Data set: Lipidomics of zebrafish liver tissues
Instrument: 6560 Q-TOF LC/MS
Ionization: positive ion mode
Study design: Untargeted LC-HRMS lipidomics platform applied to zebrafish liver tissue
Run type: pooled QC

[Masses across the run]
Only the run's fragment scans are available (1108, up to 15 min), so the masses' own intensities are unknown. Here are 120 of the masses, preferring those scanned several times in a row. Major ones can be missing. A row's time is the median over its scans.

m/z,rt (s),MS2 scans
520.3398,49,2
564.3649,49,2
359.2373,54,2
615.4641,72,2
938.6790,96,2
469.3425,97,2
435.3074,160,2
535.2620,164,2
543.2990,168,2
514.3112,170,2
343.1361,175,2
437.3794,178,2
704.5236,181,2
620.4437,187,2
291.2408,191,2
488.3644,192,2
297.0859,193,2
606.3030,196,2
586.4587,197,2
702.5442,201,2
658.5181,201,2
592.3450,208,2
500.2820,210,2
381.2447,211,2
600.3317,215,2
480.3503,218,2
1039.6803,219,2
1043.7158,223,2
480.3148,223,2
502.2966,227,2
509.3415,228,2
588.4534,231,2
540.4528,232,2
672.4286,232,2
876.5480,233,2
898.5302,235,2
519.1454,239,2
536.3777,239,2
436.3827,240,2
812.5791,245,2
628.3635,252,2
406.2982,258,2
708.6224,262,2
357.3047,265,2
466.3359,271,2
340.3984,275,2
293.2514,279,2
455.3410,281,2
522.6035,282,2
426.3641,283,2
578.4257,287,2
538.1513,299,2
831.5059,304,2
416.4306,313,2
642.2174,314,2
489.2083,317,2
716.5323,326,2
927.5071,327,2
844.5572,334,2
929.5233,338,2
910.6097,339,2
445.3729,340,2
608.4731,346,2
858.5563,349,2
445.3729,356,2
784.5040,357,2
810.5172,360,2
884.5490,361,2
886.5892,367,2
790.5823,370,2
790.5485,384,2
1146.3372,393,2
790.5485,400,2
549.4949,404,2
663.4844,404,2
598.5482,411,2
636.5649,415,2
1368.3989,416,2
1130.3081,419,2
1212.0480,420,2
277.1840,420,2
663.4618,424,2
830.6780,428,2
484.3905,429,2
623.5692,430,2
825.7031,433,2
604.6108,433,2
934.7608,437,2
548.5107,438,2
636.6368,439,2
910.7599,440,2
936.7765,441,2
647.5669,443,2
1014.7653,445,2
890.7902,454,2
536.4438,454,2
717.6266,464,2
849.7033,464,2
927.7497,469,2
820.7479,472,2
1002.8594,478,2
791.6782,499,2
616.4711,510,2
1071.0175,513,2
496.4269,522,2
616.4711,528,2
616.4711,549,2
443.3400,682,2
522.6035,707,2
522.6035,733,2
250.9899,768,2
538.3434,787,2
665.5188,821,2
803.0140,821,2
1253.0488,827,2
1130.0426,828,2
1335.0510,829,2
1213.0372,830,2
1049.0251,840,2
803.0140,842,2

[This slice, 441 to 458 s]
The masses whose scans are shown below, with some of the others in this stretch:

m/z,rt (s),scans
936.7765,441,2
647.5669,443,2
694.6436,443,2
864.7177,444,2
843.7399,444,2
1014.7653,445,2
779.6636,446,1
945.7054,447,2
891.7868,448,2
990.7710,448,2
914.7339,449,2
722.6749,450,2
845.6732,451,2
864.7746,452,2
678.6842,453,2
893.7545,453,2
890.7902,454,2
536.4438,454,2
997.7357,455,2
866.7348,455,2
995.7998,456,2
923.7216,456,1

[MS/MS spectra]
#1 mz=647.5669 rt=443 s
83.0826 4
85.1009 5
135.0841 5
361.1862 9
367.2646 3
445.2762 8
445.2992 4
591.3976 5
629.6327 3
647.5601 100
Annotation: Ion formula probably C39H76NaO5+. Another ion of the same compound would help confirm this.

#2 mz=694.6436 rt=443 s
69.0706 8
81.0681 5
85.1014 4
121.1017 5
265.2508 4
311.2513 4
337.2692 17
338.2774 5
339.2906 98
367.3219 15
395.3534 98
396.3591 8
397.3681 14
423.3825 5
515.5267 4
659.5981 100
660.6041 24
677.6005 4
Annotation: DG 18:1_22:1, C43H80O5, [M+NH4]+; diacylglycerol by its class-specific fragments.
Peaks: 69.0706 = C5H9+; 85.1014 = C6H13+; 121.1017 = C9H13+; 265.2508 = C18H33O+; 339.2906 = C21H39O3+; 367.3219 = C23H43O3+; 395.3534 = C25H47O3+; 397.3681 = C25H49O3+; 423.3825 = C27H51O3+; 659.5981 = C43H79O4+ (H2O + NH3 lost)

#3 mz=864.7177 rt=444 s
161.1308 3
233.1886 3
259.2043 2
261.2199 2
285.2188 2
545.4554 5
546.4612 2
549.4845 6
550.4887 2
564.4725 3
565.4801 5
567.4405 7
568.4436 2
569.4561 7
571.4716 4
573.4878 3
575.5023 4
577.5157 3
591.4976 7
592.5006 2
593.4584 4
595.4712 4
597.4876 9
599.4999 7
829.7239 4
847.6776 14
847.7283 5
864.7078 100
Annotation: triacylglycerol; TG 52:8; C55H90O6; [M+NH4]+.
Peaks: 233.1886 = C16H25O+; 259.2043 = C18H27O+; 261.2199 = C18H29O+; 545.4554 = C35H61O4+; 549.4845 = C35H65O4+; 564.4725 = C35H64O5+•; 565.4801 = C35H65O5+; 567.4405 = C37H59O4+; 569.4561 = C37H61O4+; 571.4716 = C37H63O4+; 573.4878 = C37H65O4+; 575.5023 = C37H67O4+; 577.5157 = C37H69O4+; 591.4976 = C37H67O5+; 593.4584 = C39H61O4+; 595.4712 = C39H63O4+; 597.4876 = C39H65O4+; 599.4999 = C39H67O4+; 847.6776 = C55H91O6+ (NH3 lost); 864.7078 = precursor

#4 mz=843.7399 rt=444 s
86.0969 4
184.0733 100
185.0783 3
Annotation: [M+H]+ of SM 44:1;O2, C49H99N2O6P (rule-based lipid annotation).
Peaks: 184.0733 = C5H15NO4P+

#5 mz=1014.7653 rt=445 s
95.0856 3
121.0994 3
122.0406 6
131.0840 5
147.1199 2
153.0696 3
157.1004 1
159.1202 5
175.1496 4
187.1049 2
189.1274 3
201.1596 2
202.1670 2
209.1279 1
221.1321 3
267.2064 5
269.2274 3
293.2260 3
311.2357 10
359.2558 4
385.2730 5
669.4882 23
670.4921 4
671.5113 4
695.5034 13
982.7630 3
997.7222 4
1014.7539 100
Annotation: Ion C67H100NO6+, likely [M+NH4]+ of C67H96O6; structure open. Likely class: Glycerolipids.
Peaks: 95.0856 = C7H11+; 153.0696 = C12H9+; 157.1004 = C12H13+; 189.1274 = C13H17O+; 221.1321 = C17H17+; 269.2274 = C20H29+; 293.2260 = C22H29+; 311.2357 = C22H31O+; 359.2558 = C23H35O3+; 385.2730 = C25H37O3+; 669.4882 = C45H65O4+; 671.5113 = C41H69NO6+•; 695.5034 = C47H67O4+; 997.7222 = C67H97O6+ (NH3 lost); 1014.7539 = precursor

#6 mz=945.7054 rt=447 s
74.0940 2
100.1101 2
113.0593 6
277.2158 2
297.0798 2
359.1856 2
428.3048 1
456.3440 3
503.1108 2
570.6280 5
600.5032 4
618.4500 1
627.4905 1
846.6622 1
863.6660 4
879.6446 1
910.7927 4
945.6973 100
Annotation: Ion formula probably C61H94NaO6+. Another ion of the same compound would help confirm this.

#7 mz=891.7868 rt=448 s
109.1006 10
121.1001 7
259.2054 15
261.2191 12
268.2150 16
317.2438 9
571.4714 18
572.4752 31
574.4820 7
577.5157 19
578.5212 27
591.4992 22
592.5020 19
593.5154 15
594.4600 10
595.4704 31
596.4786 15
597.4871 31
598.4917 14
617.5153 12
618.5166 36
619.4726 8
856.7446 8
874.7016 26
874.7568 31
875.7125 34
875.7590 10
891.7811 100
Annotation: Ion formula probably C55H104NO7+. What was isolated is the M+1 isotope of that ion.

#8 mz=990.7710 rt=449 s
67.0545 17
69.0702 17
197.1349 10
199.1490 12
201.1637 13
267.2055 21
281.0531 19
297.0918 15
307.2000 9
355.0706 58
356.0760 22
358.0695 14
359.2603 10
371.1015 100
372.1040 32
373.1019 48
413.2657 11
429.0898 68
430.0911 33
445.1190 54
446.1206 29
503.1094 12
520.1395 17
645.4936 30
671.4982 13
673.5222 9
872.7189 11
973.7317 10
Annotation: Small ions: 69.0702 C5H9+, 67.0545 C5H7+. Formula: undetermined. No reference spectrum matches.

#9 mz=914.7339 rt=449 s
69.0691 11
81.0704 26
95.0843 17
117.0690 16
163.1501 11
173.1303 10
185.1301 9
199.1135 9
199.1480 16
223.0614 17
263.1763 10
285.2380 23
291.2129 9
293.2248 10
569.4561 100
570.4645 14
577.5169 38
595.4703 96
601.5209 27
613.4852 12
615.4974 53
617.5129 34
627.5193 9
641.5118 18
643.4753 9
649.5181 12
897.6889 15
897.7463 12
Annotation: Ion formula C59H96NO6+; adduct and structure open. Likely class: Glycerolipids.
Peaks: 69.0691 = C5H9+; 81.0704 = C6H9+; 117.0690 = C9H9+; 199.1480 = C15H19+; 223.0614 = C14H9NO2+•; 293.2248 = C22H29+; 569.4561 = C37H61O4+; 570.4645 = C40H60NO+; 577.5169 = C37H69O4+; 595.4703 = C39H63O4+; 615.4974 = C39H67O5+; 617.5129 = C39H69O5+; 641.5118 = C41H69O5+; 643.4753 = C43H63O4+; 649.5181 = C43H69O4+

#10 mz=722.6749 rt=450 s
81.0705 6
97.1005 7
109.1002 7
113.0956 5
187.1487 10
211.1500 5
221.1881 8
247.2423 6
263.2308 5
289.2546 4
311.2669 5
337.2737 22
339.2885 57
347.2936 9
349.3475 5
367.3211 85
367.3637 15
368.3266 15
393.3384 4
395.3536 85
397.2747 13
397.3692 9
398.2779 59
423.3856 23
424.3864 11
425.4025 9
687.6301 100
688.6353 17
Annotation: Ion formula C45H88NO5+; adduct and structure open. Likely class: Glycerolipids.
Peaks: 81.0705 = C6H9+; 97.1005 = C7H13+; 109.1002 = C8H13+; 113.0956 = C7H13O+; 187.1487 = C14H19+; 247.2423 = C18H31+; 337.2737 = C21H37O3+; 339.2885 = C21H39O3+; 347.2936 = C23H39O2+; 349.3475 = C24H45O+; 367.3211 = C23H43O3+; 397.3692 = C25H49O3+; 423.3856 = C27H51O3+; 687.6301 = C45H83O4+ (H2O + NH3 lost)

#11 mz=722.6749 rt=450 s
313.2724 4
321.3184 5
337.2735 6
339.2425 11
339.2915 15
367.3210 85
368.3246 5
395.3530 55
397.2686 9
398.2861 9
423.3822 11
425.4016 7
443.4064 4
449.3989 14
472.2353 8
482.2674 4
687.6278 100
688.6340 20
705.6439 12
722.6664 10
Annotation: diacylglycerol; DG 20:1_22:1; C45H84O5; [M+NH4]+.
Peaks: 337.2735 = C21H37O3+; 339.2915 = C24H37N+•; 367.3210 = C23H43O3+; 395.3530 = C25H47O3+; 423.3822 = C27H51O3+; 449.3989 = C29H53O3+; 687.6278 = C45H83O4+ (H2O + NH3 lost); 722.6664 = precursor

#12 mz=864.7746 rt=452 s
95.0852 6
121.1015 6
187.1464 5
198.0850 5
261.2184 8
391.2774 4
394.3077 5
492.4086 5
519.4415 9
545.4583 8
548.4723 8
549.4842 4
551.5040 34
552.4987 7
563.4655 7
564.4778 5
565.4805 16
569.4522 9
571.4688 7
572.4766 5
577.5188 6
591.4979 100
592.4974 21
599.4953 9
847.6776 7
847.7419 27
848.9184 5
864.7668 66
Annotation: Ion formula probably C53H102NO7+.
Peaks: 95.0852 = C7H11+; 121.1015 = C9H13+; 519.4415 = C33H59O4+; 549.4842 = C35H65O4+; 551.5040 = C35H67O4+; 552.4987 = C34H66NO4+; 563.4655 = C35H63O5+; 565.4805 = C35H65O5+; 577.5188 = C37H69O4+; 591.4979 = C37H67O5+; 847.7419 = C53H99O7+ (NH3 lost); 864.7668 = precursor

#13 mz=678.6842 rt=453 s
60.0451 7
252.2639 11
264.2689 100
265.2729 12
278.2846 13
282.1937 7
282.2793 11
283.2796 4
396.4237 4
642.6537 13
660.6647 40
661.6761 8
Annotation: Fragments are those of a ceramide. Mass fits Cer 18:1;O2/26:0, C44H87NO3, as [M+H]+.
Peaks: 60.0451 = C2H6NO+; 264.2689 = C18H34N+; 278.2846 = C19H36N+; 282.2793 = C18H36NO+; 642.6537 = C44H84NO+ (2 H2O lost); 660.6647 = C44H86NO2+ (H2O lost)

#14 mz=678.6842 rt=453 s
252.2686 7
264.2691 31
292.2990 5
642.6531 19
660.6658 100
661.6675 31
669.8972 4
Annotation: Tentatively the lipid Cer 44:1;O2 (C44H87NO3, [M+H]+).
Peaks: 252.2686 = C17H34N+; 264.2691 = C18H34N+; 292.2990 = C20H38N+; 642.6531 = C44H84NO+ (2 H2O lost); 660.6658 = C44H86NO2+ (H2O lost)

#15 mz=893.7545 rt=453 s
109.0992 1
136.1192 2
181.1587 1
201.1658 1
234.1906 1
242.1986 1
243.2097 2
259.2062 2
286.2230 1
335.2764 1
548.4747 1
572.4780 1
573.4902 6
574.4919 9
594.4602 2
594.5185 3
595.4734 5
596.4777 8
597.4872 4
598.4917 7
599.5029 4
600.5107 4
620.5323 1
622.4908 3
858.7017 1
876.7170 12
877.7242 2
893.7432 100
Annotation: Ion formula probably C57H98NO6+. What was isolated is the M+1 isotope of that ion.

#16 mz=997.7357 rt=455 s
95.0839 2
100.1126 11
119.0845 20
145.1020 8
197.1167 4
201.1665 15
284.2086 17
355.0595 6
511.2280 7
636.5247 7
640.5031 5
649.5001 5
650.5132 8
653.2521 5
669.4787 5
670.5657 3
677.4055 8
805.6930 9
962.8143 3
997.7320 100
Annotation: Ion formula probably C65H98NaO6+.

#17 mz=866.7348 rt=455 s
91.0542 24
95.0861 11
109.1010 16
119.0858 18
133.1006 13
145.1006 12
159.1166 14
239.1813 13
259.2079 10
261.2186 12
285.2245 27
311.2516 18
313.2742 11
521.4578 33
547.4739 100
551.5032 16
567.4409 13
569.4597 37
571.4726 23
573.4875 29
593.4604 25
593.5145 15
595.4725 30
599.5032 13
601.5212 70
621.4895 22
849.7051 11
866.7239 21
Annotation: Ion formula C55H96NO6+; adduct and structure open. Likely class: Glycerolipids.
Peaks: 91.0542 = C7H7+; 95.0861 = C7H11+; 109.1010 = C8H13+; 119.0858 = C9H11+; 133.1006 = C10H13+; 145.1006 = C11H13+; 159.1166 = C12H15+; 313.2742 = C19H37O3+; 521.4578 = C33H61O4+; 551.5032 = C35H67O4+; 567.4409 = C37H59O4+; 569.4597 = C37H61O4+; 571.4726 = C37H63O4+; 573.4875 = C37H65O4+; 593.4604 = C35H63NO6+•; 593.5145 = C37H69O5+; 595.4725 = C39H63O4+; 599.5032 = C39H67O4+; 621.4895 = C41H65O4+; 866.7239 = precursor

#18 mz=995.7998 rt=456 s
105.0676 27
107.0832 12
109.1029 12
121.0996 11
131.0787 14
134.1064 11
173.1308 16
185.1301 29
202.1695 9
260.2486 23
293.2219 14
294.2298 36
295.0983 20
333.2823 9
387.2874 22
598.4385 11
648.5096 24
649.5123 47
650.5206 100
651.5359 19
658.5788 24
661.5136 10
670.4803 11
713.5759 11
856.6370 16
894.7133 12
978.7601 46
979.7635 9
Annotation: Ion formula probably C65H104NO6+. What was isolated is the M+1 isotope of that ion.

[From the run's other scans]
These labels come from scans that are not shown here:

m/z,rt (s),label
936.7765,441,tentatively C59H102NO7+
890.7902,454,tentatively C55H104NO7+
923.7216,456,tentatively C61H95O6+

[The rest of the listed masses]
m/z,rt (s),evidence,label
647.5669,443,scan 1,tentatively C39H76NaO5+
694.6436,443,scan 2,"DG 18:1_22:1, C43H80O5 [M+NH4]+"
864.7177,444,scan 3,"TG 52:8, C55H90O6 [M+NH4]+"
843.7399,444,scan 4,"SM 44:1;O2, C49H99N2O6P [M+H]+"
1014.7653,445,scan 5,probably C67H96O6 [M+NH4]+
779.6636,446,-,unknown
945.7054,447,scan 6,tentatively C61H94NaO6+
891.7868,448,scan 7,perhaps an isotope peak of C55H104NO7+
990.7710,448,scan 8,unknown
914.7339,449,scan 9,C59H96NO6+
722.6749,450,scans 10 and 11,"DG 20:1_22:1, C45H84O5 [M+NH4]+"
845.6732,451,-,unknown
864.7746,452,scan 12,tentatively C53H102NO7+
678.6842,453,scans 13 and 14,"Cer 18:1;O2/26:0, C44H87NO3 [M+H]+"
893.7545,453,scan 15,perhaps an isotope peak of C57H98NO6+
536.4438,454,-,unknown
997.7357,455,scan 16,tentatively C65H98NaO6+
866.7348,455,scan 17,C55H96NO6+
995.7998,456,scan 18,perhaps an isotope peak of C65H104NO6+